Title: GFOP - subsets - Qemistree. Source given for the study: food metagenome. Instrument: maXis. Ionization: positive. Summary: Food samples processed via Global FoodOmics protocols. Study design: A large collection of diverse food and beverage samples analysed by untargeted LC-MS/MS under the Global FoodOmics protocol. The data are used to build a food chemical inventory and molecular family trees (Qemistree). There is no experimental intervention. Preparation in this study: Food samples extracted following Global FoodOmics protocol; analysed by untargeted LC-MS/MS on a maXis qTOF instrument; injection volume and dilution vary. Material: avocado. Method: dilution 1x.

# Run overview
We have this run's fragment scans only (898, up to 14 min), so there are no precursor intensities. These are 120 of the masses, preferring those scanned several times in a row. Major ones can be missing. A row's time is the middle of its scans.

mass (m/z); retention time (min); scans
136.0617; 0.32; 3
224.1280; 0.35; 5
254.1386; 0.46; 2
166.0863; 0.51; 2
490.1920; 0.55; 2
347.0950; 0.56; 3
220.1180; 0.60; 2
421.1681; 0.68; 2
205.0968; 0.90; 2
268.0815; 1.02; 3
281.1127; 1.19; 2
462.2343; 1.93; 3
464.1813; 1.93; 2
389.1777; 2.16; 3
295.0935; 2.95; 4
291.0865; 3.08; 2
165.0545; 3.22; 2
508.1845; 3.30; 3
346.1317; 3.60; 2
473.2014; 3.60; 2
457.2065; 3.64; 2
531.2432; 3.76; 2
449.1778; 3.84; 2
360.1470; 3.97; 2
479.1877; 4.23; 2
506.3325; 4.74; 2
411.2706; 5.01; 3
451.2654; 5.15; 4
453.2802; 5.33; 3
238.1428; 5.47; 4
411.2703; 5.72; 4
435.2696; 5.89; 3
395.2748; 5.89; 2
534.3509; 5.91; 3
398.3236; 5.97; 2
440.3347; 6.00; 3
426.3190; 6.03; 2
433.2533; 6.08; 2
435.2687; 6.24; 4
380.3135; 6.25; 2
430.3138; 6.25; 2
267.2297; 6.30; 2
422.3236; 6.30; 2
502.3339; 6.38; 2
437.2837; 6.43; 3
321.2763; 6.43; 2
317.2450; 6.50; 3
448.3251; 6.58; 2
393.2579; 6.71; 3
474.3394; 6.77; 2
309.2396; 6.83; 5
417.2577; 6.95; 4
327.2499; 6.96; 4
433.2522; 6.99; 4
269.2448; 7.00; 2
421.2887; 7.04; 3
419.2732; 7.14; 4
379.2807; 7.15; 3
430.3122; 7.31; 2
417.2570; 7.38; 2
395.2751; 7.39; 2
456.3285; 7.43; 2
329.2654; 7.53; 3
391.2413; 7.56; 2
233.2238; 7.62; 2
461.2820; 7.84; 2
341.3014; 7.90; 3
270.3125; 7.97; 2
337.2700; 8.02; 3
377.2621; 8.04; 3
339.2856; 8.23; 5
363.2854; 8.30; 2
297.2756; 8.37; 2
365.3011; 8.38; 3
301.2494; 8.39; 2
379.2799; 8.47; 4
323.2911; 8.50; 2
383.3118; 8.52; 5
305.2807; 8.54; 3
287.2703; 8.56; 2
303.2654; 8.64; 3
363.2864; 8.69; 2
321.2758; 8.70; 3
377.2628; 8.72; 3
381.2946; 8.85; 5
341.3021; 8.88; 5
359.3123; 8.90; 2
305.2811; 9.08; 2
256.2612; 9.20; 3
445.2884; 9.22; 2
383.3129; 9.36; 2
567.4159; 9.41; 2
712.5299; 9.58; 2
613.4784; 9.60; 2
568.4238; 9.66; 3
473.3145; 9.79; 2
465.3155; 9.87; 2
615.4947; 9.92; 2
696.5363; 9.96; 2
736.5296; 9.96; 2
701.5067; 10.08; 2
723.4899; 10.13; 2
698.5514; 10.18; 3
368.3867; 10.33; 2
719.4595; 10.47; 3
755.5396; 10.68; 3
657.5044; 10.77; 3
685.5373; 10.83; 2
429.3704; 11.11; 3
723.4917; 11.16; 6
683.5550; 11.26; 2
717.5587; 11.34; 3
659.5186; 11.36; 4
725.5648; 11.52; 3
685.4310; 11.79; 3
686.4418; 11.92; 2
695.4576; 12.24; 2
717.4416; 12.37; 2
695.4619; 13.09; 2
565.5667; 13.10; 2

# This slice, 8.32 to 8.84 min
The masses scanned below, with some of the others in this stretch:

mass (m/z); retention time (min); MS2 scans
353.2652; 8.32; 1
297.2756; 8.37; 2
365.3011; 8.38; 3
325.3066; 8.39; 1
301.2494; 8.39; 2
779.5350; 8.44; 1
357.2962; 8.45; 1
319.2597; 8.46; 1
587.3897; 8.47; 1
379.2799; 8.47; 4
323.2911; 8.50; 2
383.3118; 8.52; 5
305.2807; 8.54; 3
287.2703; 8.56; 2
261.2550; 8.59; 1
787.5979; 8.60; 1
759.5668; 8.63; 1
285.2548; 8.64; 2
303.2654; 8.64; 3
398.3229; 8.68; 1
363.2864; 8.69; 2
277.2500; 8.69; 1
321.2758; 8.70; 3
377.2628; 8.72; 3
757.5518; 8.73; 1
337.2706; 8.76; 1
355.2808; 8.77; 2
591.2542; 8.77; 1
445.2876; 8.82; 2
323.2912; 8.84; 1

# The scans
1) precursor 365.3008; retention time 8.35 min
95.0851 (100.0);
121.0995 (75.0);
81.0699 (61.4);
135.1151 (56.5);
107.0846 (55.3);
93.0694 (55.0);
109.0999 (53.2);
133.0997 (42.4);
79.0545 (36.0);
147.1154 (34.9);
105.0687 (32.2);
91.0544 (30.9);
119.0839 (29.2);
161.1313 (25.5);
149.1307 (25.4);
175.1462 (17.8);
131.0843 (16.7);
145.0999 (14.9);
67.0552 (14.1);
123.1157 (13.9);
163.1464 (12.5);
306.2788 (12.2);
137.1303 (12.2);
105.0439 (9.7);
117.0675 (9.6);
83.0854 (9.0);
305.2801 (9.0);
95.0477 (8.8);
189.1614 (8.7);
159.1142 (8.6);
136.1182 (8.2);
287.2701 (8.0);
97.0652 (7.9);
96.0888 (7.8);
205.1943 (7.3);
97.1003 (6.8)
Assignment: Best ion formula, uncertain: C23H41O3+. This ion alone may not settle the call. (p = 0.64).
Peak assignments:
  m/z 67.0552 C5H7+
  m/z 79.0545 C6H7+
  m/z 81.0699 C6H9+
  m/z 83.0854 C6H11+
  m/z 91.0544 C7H7+
  m/z 93.0694 C7H9+
  m/z 95.0477 C6H7O+
  m/z 95.0851 C7H11+
  m/z 97.0652 C6H9O+
  m/z 97.1003 C7H13+
  m/z 105.0687 C8H9+
  m/z 107.0846 C8H11+
  m/z 109.0999 C8H13+
  m/z 119.0839 C9H11+
  m/z 121.0995 C9H13+
  m/z 123.1157 C9H15+
  m/z 131.0843 C10H11+
  m/z 133.0997 C10H13+
  m/z 135.1151 C10H15+
  m/z 145.0999 C11H13+
  m/z 147.1154 C11H15+
  m/z 149.1307 C11H17+
  m/z 161.1313 C12H17+
  m/z 163.1464 C12H19+
  m/z 175.1462 C13H19+
  m/z 189.1614 C14H21+
  m/z 205.1943 C15H25+
  m/z 287.2701 C21H35+
  m/z 305.2801 C21H37O+

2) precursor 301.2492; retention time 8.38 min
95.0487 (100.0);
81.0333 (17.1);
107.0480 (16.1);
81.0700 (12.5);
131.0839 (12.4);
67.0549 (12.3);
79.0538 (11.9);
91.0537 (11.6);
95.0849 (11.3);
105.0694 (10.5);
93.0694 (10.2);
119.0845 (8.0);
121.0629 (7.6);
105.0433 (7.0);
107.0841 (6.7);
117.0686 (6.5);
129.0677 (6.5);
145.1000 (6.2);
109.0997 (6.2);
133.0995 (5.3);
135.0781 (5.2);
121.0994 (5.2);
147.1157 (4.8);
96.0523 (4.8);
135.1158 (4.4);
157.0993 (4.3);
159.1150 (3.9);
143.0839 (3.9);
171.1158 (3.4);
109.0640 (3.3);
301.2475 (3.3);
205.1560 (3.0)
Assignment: The ion is C21H33O+. (p = 0.99).
Peak assignments:
  m/z 67.0549 C5H7+
  m/z 79.0538 C6H7+
  m/z 81.0333 C5H5O+
  m/z 81.0700 C6H9+
  m/z 91.0537 C7H7+
  m/z 93.0694 C7H9+
  m/z 95.0487 C6H7O+
  m/z 95.0849 C7H11+
  m/z 105.0694 C8H9+
  m/z 107.0480 C7H7O+
  m/z 107.0841 C8H11+
  m/z 109.0997 C8H13+
  m/z 117.0686 C9H9+
  m/z 119.0845 C9H11+
  m/z 121.0629 C8H9O+
  m/z 121.0994 C9H13+
  m/z 131.0839 C10H11+
  m/z 133.0995 C10H13+
  m/z 135.1158 C10H15+
  m/z 145.1000 C11H13+
  m/z 147.1157 C11H15+
  m/z 157.0993 C12H13+
Possible structures (probability):
  2-[(1E,8Z,11Z)-heptadeca-1,8,11-trienyl]furan, CCCCCC=CCC=CCCCCCC=Cc1ccco1 as [M+H]+ (0.44)
  1,4-Epoxy-16-hydroxyheneicos-1,3,12,14-tetraene, CCCCCC(O)C=CC=CCCCCCCCc1ccco1 as [M+H-H2O]+ (0.09)
  something else (0.47)

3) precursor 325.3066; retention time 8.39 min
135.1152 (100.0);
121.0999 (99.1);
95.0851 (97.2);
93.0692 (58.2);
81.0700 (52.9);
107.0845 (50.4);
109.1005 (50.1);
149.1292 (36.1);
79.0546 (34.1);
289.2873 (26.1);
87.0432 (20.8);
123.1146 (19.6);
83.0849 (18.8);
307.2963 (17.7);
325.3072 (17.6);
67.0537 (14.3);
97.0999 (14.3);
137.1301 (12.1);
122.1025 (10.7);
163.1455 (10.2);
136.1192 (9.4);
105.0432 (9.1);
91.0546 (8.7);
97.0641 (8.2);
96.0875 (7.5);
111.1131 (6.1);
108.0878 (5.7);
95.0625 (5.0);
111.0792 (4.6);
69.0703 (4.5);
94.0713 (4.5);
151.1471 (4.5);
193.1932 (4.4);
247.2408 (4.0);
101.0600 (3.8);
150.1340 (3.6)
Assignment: Tentatively the lipid FA 21:1 (C21H40O2, [M+H]+). (p = 0.67).
Peak assignments:
  m/z 67.0537 C5H7+
  m/z 69.0703 C5H9+
  m/z 79.0546 C6H7+
  m/z 81.0700 C6H9+
  m/z 83.0849 C6H11+
  m/z 87.0432 C4H7O2+
  m/z 91.0546 C7H7+
  m/z 93.0692 C7H9+
  m/z 95.0851 C7H11+
  m/z 97.0641 C6H9O+
  m/z 97.0999 C7H13+
  m/z 107.0845 C8H11+
  m/z 109.1005 C8H13+
  m/z 111.0792 C7H11O+
  m/z 121.0999 C9H13+
  m/z 135.1152 C10H15+
  m/z 151.1471 C11H19+
  m/z 193.1932 C14H25+
  m/z 247.2408 C18H31+
  m/z 289.2873 C21H37+
  m/z 307.2963 C21H39O+
  m/z 325.3072 C21H41O2+ (precursor)

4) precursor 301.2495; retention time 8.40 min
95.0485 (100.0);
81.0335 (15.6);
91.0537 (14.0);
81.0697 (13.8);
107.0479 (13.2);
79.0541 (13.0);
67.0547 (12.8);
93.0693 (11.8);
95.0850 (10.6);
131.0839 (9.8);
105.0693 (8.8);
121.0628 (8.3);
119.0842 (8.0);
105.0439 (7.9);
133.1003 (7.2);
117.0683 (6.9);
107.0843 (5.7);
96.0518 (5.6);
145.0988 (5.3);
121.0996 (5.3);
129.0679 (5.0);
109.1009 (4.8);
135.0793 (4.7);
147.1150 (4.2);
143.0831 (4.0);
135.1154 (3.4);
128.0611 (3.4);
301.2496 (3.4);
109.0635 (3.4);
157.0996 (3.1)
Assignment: The ion is C21H33O+. (p = 0.99).
Peak assignments:
  m/z 67.0547 C5H7+
  m/z 79.0541 C6H7+
  m/z 81.0335 C5H5O+
  m/z 81.0697 C6H9+
  m/z 91.0537 C7H7+
  m/z 93.0693 C7H9+
  m/z 95.0485 C6H7O+
  m/z 95.0850 C7H11+
  m/z 105.0693 C8H9+
  m/z 107.0479 C7H7O+
  m/z 107.0843 C8H11+
  m/z 109.1009 C8H13+
  m/z 117.0683 C9H9+
  m/z 119.0842 C9H11+
  m/z 121.0996 C9H13+
  m/z 129.0679 C10H9+
  m/z 131.0839 C10H11+
  m/z 133.1003 C10H13+
  m/z 135.0793 C9H11O+
  m/z 147.1150 C11H15+
  m/z 301.2496 C21H33O+ (precursor)
Possible structures (probability):
  2-[(1E,8Z,11Z)-heptadeca-1,8,11-trienyl]furan, CCCCCC=CCC=CCCCCCC=Cc1ccco1 as [M+H]+ (0.44)
  1,4-Epoxy-16-hydroxyheneicos-1,3,12,14-tetraene, CCCCCC(O)C=CC=CCCCCCCCc1ccco1 as [M+H-H2O]+ (0.09)
  something else (0.47)

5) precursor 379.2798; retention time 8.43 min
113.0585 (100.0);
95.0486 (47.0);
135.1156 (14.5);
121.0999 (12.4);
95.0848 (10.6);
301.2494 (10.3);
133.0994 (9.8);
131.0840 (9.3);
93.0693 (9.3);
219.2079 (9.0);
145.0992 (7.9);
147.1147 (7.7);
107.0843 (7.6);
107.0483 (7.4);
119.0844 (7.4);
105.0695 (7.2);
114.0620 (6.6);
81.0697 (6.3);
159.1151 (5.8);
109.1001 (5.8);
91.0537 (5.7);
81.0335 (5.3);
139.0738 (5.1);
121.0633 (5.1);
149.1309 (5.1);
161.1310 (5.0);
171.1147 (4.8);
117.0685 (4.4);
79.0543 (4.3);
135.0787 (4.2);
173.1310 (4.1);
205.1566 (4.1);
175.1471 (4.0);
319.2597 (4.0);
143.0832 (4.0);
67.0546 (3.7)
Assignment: Ion C21H40NaO4+, likely [M+Na]+ of C21H40O4; structure open. A better scan would help confirm this. (p = 0.70).
Peak assignments:
  m/z 79.0543 C6H7+
  m/z 81.0335 C5H5O+
  m/z 81.0697 C6H9+
  m/z 91.0537 C7H7+
  m/z 105.0695 C8H9+

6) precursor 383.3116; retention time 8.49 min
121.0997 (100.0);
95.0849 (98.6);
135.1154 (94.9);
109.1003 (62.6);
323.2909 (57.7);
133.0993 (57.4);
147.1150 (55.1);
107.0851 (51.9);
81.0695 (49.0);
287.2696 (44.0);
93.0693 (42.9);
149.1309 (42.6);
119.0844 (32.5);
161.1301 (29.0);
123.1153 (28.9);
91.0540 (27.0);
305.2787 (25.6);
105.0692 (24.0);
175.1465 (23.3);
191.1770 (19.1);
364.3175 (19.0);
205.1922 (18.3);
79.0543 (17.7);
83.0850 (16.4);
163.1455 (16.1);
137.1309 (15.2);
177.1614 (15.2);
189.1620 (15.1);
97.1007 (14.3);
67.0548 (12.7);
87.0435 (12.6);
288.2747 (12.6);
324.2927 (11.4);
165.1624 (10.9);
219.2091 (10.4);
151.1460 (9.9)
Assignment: The ion is C23H43O4+. (p = 1.00).
Peak assignments:
  m/z 67.0548 C5H7+
  m/z 79.0543 C6H7+
  m/z 81.0695 C6H9+
  m/z 83.0850 C6H11+
  m/z 87.0435 C4H7O2+
  m/z 91.0540 C7H7+
  m/z 93.0693 C7H9+
  m/z 95.0849 C7H11+
  m/z 97.1007 C7H13+
  m/z 105.0692 C8H9+
  m/z 107.0851 C8H11+
  m/z 109.1003 C8H13+
  m/z 119.0844 C9H11+
  m/z 121.0997 C9H13+
  m/z 123.1153 C9H15+
  m/z 133.0993 C10H13+
  m/z 135.1154 C10H15+
  m/z 137.1309 C10H17+
  m/z 147.1150 C11H15+
  m/z 149.1309 C11H17+
  m/z 165.1624 C12H21+
  m/z 175.1465 C13H19+
  m/z 189.1620 C14H21+
  m/z 219.2091 C16H27+
  m/z 323.2909 C21H39O2+

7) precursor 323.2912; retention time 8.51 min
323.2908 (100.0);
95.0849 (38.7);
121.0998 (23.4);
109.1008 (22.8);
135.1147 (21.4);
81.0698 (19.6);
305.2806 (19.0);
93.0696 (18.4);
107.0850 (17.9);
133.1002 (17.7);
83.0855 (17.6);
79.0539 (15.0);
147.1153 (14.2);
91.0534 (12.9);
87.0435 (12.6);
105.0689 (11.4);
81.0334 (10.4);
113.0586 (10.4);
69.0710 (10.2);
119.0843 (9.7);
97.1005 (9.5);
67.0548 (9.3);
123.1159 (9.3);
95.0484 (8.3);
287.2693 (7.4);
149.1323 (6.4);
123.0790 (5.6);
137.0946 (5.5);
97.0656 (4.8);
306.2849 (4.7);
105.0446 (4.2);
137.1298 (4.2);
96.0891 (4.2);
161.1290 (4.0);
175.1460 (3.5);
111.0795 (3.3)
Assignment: The ion is C21H39O2+. (p = 1.00).
Peak assignments:
  m/z 67.0548 C5H7+
  m/z 69.0710 C5H9+
  m/z 79.0539 C6H7+
  m/z 81.0334 C5H5O+
  m/z 81.0698 C6H9+
  m/z 83.0855 C6H11+
  m/z 87.0435 C4H7O2+
  m/z 91.0534 C7H7+
  m/z 93.0696 C7H9+
  m/z 95.0484 C6H7O+
  m/z 95.0849 C7H11+
  m/z 97.0656 C6H9O+
  m/z 97.1005 C7H13+
  m/z 105.0689 C8H9+
  m/z 107.0850 C8H11+
  m/z 109.1008 C8H13+
  m/z 111.0795 C7H11O+
  m/z 113.0586 C6H9O2+
  m/z 119.0843 C9H11+
  m/z 121.0998 C9H13+
  m/z 123.0790 C8H11O+
  m/z 123.1159 C9H15+
  m/z 133.1002 C10H13+
  m/z 137.0946 C9H13O+
  m/z 147.1153 C11H15+
  m/z 149.1323 C11H17+
  m/z 175.1460 C13H19+
  m/z 305.2806 C21H37O+
  m/z 323.2908 C21H39O2+ (precursor)

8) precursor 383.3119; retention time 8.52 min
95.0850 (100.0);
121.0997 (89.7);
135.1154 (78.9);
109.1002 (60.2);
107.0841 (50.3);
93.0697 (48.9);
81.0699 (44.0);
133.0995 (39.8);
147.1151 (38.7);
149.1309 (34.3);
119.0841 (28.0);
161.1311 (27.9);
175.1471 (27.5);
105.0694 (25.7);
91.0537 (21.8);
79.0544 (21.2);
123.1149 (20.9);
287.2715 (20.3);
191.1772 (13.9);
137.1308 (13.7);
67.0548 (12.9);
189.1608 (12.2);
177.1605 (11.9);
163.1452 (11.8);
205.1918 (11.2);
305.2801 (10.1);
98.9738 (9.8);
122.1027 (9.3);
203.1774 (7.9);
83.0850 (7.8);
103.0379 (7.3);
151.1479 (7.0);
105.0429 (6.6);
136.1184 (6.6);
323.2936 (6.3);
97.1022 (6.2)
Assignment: The ion is C23H43O4+. (p = 1.00).
Peak assignments:
  m/z 67.0548 C5H7+
  m/z 79.0544 C6H7+
  m/z 81.0699 C6H9+
  m/z 83.0850 C6H11+
  m/z 91.0537 C7H7+
  m/z 93.0697 C7H9+
  m/z 95.0850 C7H11+
  m/z 97.1022 C7H13+
  m/z 103.0379 C4H7O3+
  m/z 105.0694 C8H9+
  m/z 107.0841 C8H11+
  m/z 109.1002 C8H13+
  m/z 119.0841 C9H11+
  m/z 121.0997 C9H13+
  m/z 123.1149 C9H15+
  m/z 133.0995 C10H13+
  m/z 135.1154 C10H15+
  m/z 137.1308 C10H17+
  m/z 147.1151 C11H15+
  m/z 149.1309 C11H17+
  m/z 151.1479 C11H19+
  m/z 161.1311 C12H17+
  m/z 175.1471 C13H19+
  m/z 191.1772 C14H23+
  m/z 203.1774 C15H23+
  m/z 287.2715 C21H35+
  m/z 305.2801 C21H37O+
  m/z 323.2936 C21H39O2+

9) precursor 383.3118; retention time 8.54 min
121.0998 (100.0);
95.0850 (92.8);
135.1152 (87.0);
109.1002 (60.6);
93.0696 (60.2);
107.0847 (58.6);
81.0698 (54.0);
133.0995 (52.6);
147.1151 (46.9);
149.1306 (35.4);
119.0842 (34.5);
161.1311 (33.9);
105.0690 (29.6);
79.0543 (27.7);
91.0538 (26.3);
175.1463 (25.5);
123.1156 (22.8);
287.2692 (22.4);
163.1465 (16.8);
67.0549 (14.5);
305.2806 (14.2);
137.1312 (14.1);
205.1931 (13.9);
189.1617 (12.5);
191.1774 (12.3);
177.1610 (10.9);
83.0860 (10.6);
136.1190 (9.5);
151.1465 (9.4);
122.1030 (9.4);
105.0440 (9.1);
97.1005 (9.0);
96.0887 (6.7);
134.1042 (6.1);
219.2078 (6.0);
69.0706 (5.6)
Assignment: The ion is C23H43O4+. (p = 1.00). Likely class: Fatty Acyls.
Peak assignments:
  m/z 67.0549 C5H7+
  m/z 69.0706 C5H9+
  m/z 79.0543 C6H7+
  m/z 81.0698 C6H9+
  m/z 83.0860 C6H11+
  m/z 91.0538 C7H7+
  m/z 93.0696 C7H9+
  m/z 95.0850 C7H11+
  m/z 97.1005 C7H13+
  m/z 105.0690 C8H9+
  m/z 107.0847 C8H11+
  m/z 109.1002 C8H13+
  m/z 119.0842 C9H11+
  m/z 121.0998 C9H13+
  m/z 123.1156 C9H15+
  m/z 133.0995 C10H13+
  m/z 135.1152 C10H15+
  m/z 137.1312 C10H17+
  m/z 147.1151 C11H15+
  m/z 149.1306 C11H17+
  m/z 151.1465 C11H19+
  m/z 161.1311 C12H17+
  m/z 163.1465 C12H19+
  m/z 175.1463 C13H19+
  m/z 189.1617 C14H21+
  m/z 191.1774 C14H23+
  m/z 205.1931 C15H25+
  m/z 305.2806 C21H37O+

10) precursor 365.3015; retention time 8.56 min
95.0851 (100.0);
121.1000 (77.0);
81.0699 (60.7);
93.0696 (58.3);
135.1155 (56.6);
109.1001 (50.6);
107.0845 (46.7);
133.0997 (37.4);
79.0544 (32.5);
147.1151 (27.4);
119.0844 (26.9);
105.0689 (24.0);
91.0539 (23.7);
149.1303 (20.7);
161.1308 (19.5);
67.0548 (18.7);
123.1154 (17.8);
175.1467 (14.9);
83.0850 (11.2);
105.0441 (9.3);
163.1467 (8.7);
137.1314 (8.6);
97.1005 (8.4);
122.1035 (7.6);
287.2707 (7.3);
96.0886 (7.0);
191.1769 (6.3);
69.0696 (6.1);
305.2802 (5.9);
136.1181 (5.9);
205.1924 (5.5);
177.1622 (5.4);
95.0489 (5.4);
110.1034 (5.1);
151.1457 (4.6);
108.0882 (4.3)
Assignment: Best ion formula, uncertain: C23H41O3+. This ion alone may not settle the call. (p = 0.81).
Peak assignments:
  m/z 67.0548 C5H7+
  m/z 69.0696 C5H9+
  m/z 79.0544 C6H7+
  m/z 81.0699 C6H9+
  m/z 83.0850 C6H11+
  m/z 91.0539 C7H7+
  m/z 93.0696 C7H9+
  m/z 95.0489 C6H7O+
  m/z 95.0851 C7H11+
  m/z 97.1005 C7H13+
  m/z 105.0689 C8H9+
  m/z 107.0845 C8H11+
  m/z 109.1001 C8H13+
  m/z 119.0844 C9H11+
  m/z 121.1000 C9H13+
  m/z 123.1154 C9H15+
  m/z 133.0997 C10H13+
  m/z 135.1155 C10H15+
  m/z 137.1314 C10H17+
  m/z 147.1151 C11H15+
  m/z 161.1308 C12H17+
  m/z 163.1467 C12H19+
  m/z 175.1467 C13H19+
  m/z 177.1622 C13H21+
  m/z 287.2707 C21H35+
  m/z 305.2802 C21H37O+

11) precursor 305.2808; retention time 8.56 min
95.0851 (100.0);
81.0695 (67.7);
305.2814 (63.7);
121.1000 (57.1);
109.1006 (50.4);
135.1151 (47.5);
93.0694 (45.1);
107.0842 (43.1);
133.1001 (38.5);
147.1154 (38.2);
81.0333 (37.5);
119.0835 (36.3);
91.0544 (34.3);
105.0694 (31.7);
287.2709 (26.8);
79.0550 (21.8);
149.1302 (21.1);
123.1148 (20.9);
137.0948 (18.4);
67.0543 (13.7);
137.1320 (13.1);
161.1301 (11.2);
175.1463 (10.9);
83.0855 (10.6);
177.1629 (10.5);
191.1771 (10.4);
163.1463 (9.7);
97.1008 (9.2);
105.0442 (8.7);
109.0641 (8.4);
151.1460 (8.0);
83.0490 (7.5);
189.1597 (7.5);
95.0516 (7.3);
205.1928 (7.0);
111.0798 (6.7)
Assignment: The ion is C21H37O+. (p = 1.00).
Peak assignments:
  m/z 67.0543 C5H7+
  m/z 79.0550 C6H7+
  m/z 81.0333 C5H5O+
  m/z 81.0695 C6H9+
  m/z 83.0490 C5H7O+
  m/z 83.0855 C6H11+
  m/z 91.0544 C7H7+
  m/z 93.0694 C7H9+
  m/z 95.0851 C7H11+
  m/z 97.1008 C7H13+
  m/z 105.0694 C8H9+
  m/z 107.0842 C8H11+
  m/z 109.0641 C7H9O+
  m/z 109.1006 C8H13+
  m/z 111.0798 C7H11O+
  m/z 121.1000 C9H13+
  m/z 123.1148 C9H15+
  m/z 133.1001 C10H13+
  m/z 135.1151 C10H15+
  m/z 137.0948 C9H13O+
  m/z 137.1320 C10H17+
  m/z 147.1154 C11H15+
  m/z 163.1463 C12H19+
  m/z 175.1463 C13H19+
  m/z 177.1629 C13H21+
  m/z 191.1771 C14H23+
  m/z 205.1928 C15H25+
  m/z 287.2709 C21H35+
  m/z 305.2814 C21H37O+ (precursor)

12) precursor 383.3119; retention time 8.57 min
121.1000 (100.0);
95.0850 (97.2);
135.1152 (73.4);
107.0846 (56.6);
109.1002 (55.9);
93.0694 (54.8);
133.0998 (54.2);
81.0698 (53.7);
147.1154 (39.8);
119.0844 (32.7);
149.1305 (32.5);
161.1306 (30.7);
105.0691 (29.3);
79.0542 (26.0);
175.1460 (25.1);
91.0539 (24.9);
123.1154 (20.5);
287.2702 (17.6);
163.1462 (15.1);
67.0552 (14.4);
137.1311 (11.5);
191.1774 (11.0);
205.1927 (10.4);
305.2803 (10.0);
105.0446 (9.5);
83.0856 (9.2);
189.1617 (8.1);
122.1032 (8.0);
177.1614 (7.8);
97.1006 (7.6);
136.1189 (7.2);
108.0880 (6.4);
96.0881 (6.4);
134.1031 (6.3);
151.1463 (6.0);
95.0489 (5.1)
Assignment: The ion is C23H43O4+. (p = 1.00).
Peak assignments:
  m/z 67.0552 C5H7+
  m/z 79.0542 C6H7+
  m/z 81.0698 C6H9+
  m/z 83.0856 C6H11+
  m/z 91.0539 C7H7+
  m/z 93.0694 C7H9+
  m/z 95.0489 C6H7O+
  m/z 95.0850 C7H11+
  m/z 97.1006 C7H13+
  m/z 105.0691 C8H9+
  m/z 107.0846 C8H11+
  m/z 109.1002 C8H13+
  m/z 119.0844 C9H11+
  m/z 121.1000 C9H13+
  m/z 123.1154 C9H15+
  m/z 133.0998 C10H13+
  m/z 135.1152 C10H15+
  m/z 137.1311 C10H17+
  m/z 147.1154 C11H15+
  m/z 149.1305 C11H17+
  m/z 151.1463 C11H19+
  m/z 161.1306 C12H17+
  m/z 163.1462 C12H19+
  m/z 175.1460 C13H19+
  m/z 189.1617 C14H21+
  m/z 191.1774 C14H23+
  m/z 205.1927 C15H25+
  m/z 287.2702 C21H35+
  m/z 305.2803 C21H37O+

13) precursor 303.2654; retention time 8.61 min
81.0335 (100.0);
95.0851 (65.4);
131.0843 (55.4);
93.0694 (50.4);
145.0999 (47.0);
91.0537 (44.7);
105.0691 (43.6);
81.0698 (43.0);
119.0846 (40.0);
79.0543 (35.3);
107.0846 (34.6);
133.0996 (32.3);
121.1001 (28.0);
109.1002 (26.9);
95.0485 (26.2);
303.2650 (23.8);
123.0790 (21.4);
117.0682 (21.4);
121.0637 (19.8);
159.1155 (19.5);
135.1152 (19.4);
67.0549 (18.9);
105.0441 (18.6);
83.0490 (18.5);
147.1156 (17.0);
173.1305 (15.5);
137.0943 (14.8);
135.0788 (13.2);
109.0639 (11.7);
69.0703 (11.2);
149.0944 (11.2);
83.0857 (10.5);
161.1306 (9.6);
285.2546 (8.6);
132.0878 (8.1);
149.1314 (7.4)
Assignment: The ion is C21H35O+. (p = 0.99).
Peak assignments:
  m/z 67.0549 C5H7+
  m/z 69.0703 C5H9+
  m/z 79.0543 C6H7+
  m/z 81.0335 C5H5O+
  m/z 81.0698 C6H9+
  m/z 83.0490 C5H7O+
  m/z 83.0857 C6H11+
  m/z 91.0537 C7H7+
  m/z 93.0694 C7H9+
  m/z 95.0485 C6H7O+
  m/z 95.0851 C7H11+
  m/z 105.0691 C8H9+
  m/z 107.0846 C8H11+
  m/z 109.0639 C7H9O+
  m/z 109.1002 C8H13+
  m/z 117.0682 C9H9+
  m/z 119.0846 C9H11+
  m/z 121.0637 C8H9O+
  m/z 121.1001 C9H13+
  m/z 123.0790 C8H11O+
  m/z 131.0843 C10H11+
  m/z 133.0996 C10H13+
  m/z 135.0788 C9H11O+
  m/z 135.1152 C10H15+
  m/z 137.0943 C9H13O+
  m/z 145.0999 C11H13+
  m/z 147.1156 C11H15+
  m/z 149.0944 C10H13O+
  m/z 149.1314 C11H17+
  m/z 159.1155 C12H15+
  m/z 161.1306 C12H17+
  m/z 173.1305 C13H17+
  m/z 285.2546 C21H33+
  m/z 303.2650 C21H35O+ (precursor)

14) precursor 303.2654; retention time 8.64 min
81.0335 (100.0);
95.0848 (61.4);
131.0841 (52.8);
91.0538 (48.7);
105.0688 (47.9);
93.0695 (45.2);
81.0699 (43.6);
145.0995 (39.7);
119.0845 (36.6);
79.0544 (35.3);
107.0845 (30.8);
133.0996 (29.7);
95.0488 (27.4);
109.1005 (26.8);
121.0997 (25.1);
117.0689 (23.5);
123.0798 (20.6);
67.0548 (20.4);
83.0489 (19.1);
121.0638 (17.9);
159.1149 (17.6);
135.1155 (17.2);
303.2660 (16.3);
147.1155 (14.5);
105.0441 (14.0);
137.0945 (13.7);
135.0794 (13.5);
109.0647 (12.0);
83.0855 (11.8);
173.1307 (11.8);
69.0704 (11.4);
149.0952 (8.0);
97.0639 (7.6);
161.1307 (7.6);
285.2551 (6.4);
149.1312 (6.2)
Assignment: The ion is C21H35O+. (p = 0.99).
Peak assignments:
  m/z 67.0548 C5H7+
  m/z 69.0704 C5H9+
  m/z 79.0544 C6H7+
  m/z 81.0335 C5H5O+
  m/z 81.0699 C6H9+
  m/z 83.0489 C5H7O+
  m/z 83.0855 C6H11+
  m/z 91.0538 C7H7+
  m/z 93.0695 C7H9+
  m/z 95.0488 C6H7O+
  m/z 95.0848 C7H11+
  m/z 97.0639 C6H9O+
  m/z 105.0688 C8H9+
  m/z 107.0845 C8H11+
  m/z 109.0647 C7H9O+
  m/z 109.1005 C8H13+
  m/z 117.0689 C9H9+
  m/z 119.0845 C9H11+
  m/z 121.0638 C8H9O+
  m/z 121.0997 C9H13+
  m/z 123.0798 C8H11O+
  m/z 131.0841 C10H11+
  m/z 133.0996 C10H13+
  m/z 135.0794 C9H11O+
  m/z 135.1155 C10H15+
  m/z 137.0945 C9H13O+
  m/z 145.0995 C11H13+
  m/z 147.1155 C11H15+
  m/z 149.0952 C10H13O+
  m/z 149.1312 C11H17+
  m/z 159.1149 C12H15+
  m/z 161.1307 C12H17+
  m/z 173.1307 C13H17+
  m/z 285.2551 C21H33+
  m/z 303.2660 C21H35O+ (precursor)

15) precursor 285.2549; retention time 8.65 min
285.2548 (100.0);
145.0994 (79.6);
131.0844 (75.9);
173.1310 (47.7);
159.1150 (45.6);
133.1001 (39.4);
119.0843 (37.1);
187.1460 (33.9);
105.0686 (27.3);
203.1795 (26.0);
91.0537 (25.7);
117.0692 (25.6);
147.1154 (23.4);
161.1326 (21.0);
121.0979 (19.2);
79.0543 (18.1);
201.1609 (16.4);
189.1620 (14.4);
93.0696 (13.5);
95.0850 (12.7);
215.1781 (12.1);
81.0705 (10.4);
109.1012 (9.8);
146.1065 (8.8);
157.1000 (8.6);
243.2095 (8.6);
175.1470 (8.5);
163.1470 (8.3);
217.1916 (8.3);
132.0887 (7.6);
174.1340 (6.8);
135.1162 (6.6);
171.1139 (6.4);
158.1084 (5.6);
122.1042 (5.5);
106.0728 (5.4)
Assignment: The ion is C21H33+. (p = 1.00).
Peak assignments:
  m/z 79.0543 C6H7+
  m/z 81.0705 C6H9+
  m/z 91.0537 C7H7+
  m/z 93.0696 C7H9+
  m/z 95.0850 C7H11+
  m/z 105.0686 C8H9+
  m/z 109.1012 C8H13+
  m/z 117.0692 C9H9+
  m/z 119.0843 C9H11+
  m/z 131.0844 C10H11+
  m/z 133.1001 C10H13+
  m/z 135.1162 C10H15+
  m/z 145.0994 C11H13+
  m/z 147.1154 C11H15+
  m/z 157.1000 C12H13+
  m/z 159.1150 C12H15+
  m/z 161.1326 C12H17+
  m/z 163.1470 C12H19+
  m/z 173.1310 C13H17+
  m/z 175.1470 C13H19+
  m/z 187.1460 C14H19+
  m/z 189.1620 C14H21+
  m/z 203.1795 C15H23+
  m/z 215.1781 C16H23+
  m/z 243.2095 C18H27+
  m/z 285.2548 C21H33+ (precursor)

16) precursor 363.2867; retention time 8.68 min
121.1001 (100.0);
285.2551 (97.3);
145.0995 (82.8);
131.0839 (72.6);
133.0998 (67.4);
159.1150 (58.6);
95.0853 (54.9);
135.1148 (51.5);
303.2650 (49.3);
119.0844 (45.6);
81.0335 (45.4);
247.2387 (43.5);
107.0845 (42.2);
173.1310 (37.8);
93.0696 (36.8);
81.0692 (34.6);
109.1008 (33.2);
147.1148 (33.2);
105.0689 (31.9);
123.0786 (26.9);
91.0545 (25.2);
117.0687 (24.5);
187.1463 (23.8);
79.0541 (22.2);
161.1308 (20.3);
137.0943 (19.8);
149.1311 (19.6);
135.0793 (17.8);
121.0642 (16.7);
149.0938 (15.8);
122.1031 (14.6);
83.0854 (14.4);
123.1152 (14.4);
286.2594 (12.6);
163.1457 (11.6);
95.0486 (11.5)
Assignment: Best ion formula, uncertain: C23H39O3+. (p = 0.69).
Peak assignments:
  m/z 79.0541 C6H7+
  m/z 81.0335 C5H5O+
  m/z 81.0692 C6H9+
  m/z 83.0854 C6H11+
  m/z 91.0545 C7H7+
  m/z 93.0696 C7H9+
  m/z 95.0486 C6H7O+
  m/z 95.0853 C7H11+
  m/z 105.0689 C8H9+
  m/z 107.0845 C8H11+
  m/z 109.1008 C8H13+
  m/z 117.0687 C9H9+
  m/z 119.0844 C9H11+
  m/z 121.0642 C8H9O+
  m/z 121.1001 C9H13+
  m/z 123.0786 C8H11O+
  m/z 123.1152 C9H15+
  m/z 131.0839 C10H11+
  m/z 133.0998 C10H13+
  m/z 135.0793 C9H11O+
  m/z 137.0943 C9H13O+
  m/z 145.0995 C11H13+
  m/z 149.1311 C11H17+
  m/z 159.1150 C12H15+
  m/z 161.1308 C12H17+
  m/z 173.1310 C13H17+
  m/z 187.1463 C14H19+
  m/z 285.2551 C21H33+
  m/z 303.2650 C21H35O+

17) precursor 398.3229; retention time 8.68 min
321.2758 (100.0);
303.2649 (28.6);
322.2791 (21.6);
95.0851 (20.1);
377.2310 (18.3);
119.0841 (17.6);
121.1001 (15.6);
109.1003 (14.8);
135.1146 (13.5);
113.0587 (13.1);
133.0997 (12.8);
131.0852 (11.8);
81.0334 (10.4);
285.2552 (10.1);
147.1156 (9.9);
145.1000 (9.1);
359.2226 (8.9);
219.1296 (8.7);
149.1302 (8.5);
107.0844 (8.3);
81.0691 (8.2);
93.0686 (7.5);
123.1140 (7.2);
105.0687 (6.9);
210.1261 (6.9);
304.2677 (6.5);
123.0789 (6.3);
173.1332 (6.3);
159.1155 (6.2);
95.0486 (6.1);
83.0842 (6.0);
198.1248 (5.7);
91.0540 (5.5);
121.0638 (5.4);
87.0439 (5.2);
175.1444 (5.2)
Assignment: Ion C23H44NO4+, likely [M+NH4]+ of C23H40O4; structure open. (p = 0.94).
Peak assignments:
  m/z 81.0334 C5H5O+
  m/z 81.0691 C6H9+
  m/z 83.0842 C6H11+
  m/z 87.0439 C4H7O2+
  m/z 91.0540 C7H7+
  m/z 93.0686 C7H9+
  m/z 95.0486 C6H7O+
  m/z 95.0851 C7H11+
  m/z 105.0687 C8H9+
  m/z 107.0844 C8H11+
  m/z 109.1003 C8H13+
  m/z 113.0587 C6H9O2+
  m/z 119.0841 C9H11+
  m/z 121.0638 C8H9O+
  m/z 121.1001 C9H13+
  m/z 123.0789 C8H11O+
  m/z 131.0852 C10H11+
  m/z 133.0997 C10H13+
  m/z 145.1000 C11H13+
  m/z 147.1156 C11H15+
  m/z 159.1155 C12H15+
  m/z 173.1332 C13H17+
  m/z 285.2552 C21H33+
  m/z 303.2649 C21H35O+
  m/z 321.2758 C21H37O2+

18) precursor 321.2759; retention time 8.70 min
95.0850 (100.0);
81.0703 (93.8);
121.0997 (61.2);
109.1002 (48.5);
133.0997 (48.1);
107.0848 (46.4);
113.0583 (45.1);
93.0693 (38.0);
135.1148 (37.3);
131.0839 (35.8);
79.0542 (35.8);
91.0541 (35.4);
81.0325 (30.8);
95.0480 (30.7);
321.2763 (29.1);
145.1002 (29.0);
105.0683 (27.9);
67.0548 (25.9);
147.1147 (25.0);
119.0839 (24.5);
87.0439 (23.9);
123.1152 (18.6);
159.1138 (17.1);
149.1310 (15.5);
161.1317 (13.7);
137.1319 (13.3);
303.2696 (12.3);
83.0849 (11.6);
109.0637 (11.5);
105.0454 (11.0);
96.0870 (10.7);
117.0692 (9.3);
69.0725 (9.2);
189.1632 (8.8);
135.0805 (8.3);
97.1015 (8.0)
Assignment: The ion is C21H37O2+. (p = 1.00).
Peak assignments:
  m/z 67.0548 C5H7+
  m/z 79.0542 C6H7+
  m/z 81.0325 C5H5O+
  m/z 81.0703 C6H9+
  m/z 83.0849 C6H11+
  m/z 87.0439 C4H7O2+
  m/z 91.0541 C7H7+
  m/z 93.0693 C7H9+
  m/z 95.0480 C6H7O+
  m/z 95.0850 C7H11+
  m/z 97.1015 C7H13+
  m/z 105.0683 C8H9+
  m/z 107.0848 C8H11+
  m/z 109.0637 C7H9O+
  m/z 109.1002 C8H13+
  m/z 113.0583 C6H9O2+
  m/z 117.0692 C9H9+
  m/z 119.0839 C9H11+
  m/z 121.0997 C9H13+
  m/z 123.1152 C9H15+
  m/z 131.0839 C10H11+
  m/z 133.0997 C10H13+
  m/z 135.0805 C9H11O+
  m/z 135.1148 C10H15+
  m/z 137.1319 C10H17+
  m/z 145.1002 C11H13+
  m/z 149.1310 C11H17+
  m/z 161.1317 C12H17+
  m/z 189.1632 C14H21+
  m/z 303.2696 C21H35O+
  m/z 321.2763 C21H37O2+ (precursor)
Possible structures for C21H38O3 [M+H-H2O]+ (probability):
  1,2-dihydroxyhenicosa-12,15-dien-4-one, CCCCCC=CCC=CCCCCCCCC(=O)CC(O)CO (0.10)
  something else (0.90)

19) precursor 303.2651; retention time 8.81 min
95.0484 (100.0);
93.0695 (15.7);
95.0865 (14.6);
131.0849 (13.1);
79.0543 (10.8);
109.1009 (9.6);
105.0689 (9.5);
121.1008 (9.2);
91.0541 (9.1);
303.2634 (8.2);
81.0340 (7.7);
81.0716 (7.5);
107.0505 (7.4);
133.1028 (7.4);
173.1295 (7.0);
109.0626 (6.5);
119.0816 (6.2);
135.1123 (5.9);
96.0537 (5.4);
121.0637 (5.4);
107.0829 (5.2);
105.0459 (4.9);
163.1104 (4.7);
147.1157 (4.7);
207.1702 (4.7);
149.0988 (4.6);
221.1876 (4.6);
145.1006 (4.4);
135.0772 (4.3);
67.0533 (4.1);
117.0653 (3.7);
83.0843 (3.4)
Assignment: The ion is C21H35O+. (p = 0.99).
Peak assignments:
  m/z 67.0533 C5H7+
  m/z 79.0543 C6H7+
  m/z 81.0340 C5H5O+
  m/z 81.0716 C6H9+
  m/z 91.0541 C7H7+
  m/z 93.0695 C7H9+
  m/z 95.0484 C6H7O+
  m/z 95.0865 C7H11+
  m/z 105.0689 C8H9+
  m/z 107.0505 C7H7O+
  m/z 109.1009 C8H13+
  m/z 121.0637 C8H9O+
  m/z 121.1008 C9H13+
  m/z 131.0849 C10H11+
  m/z 133.1028 C10H13+
  m/z 145.1006 C11H13+
  m/z 147.1157 C11H15+
  m/z 163.1104 C11H15O+
  m/z 221.1876 C15H25O+
Possible structures (probability):
  2-[(8Z,11Z)-heptadeca-8,11-dienyl]furan, CCCCCC=CCC=CCCCCCCCc1ccco1 as [M+H]+ (0.14)
  CCCCCC(O)C=CCCCCCCCCCc1ccco1 as [M+H-H2O]+ (in silico) (0.03)
  something else (0.83)

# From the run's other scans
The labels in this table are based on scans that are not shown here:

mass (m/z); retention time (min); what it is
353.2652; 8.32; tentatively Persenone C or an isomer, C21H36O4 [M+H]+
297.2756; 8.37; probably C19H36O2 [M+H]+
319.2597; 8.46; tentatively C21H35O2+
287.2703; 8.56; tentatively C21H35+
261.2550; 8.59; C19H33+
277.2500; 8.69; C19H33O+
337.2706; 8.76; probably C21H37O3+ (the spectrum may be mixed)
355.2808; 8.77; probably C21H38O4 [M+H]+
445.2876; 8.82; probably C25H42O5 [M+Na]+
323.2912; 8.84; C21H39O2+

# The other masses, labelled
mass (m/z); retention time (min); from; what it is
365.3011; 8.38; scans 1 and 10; tentatively C23H41O3+
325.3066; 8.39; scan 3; tentatively FA 21:1, C21H40O2 [M+H]+
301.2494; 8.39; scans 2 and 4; C21H33O+
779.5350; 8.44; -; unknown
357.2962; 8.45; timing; probably [M+H]+ of the molecule that gives 379.2799 (C21H40O4)
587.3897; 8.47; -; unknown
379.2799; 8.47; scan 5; probably C21H40O4 [M+Na]+
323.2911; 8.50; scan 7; C21H39O2+
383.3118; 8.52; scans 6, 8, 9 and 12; C23H43O4+
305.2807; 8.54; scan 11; C21H37O+
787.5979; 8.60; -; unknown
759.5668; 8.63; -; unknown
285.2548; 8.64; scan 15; C21H33+
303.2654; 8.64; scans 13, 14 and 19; C21H35O+
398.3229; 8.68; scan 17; probably C23H40O4 [M+NH4]+
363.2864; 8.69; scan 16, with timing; probably [M+H-H2O]+ of the molecule that gives 398.3229 (C23H40O4)
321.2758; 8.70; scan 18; C21H37O2+
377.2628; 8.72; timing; probably [M+Na]+ of the molecule that gives 355.2808 (C21H38O4)
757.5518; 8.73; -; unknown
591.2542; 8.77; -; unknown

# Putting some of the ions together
- At 8.47 min, 2 masses probably come from one molecule, C21H40O4: 379.2799 [M+Na]+ and 357.2962 [M+H]+.
- At 8.68 min, 2 masses probably come from one molecule, C23H40O4: 398.3229 [M+NH4]+ and 363.2864 [M+H-H2O]+.
- At 8.77 min, 2 masses probably come from one molecule, C21H38O4: 355.2808 [M+H]+ and 377.2628 [M+Na]+.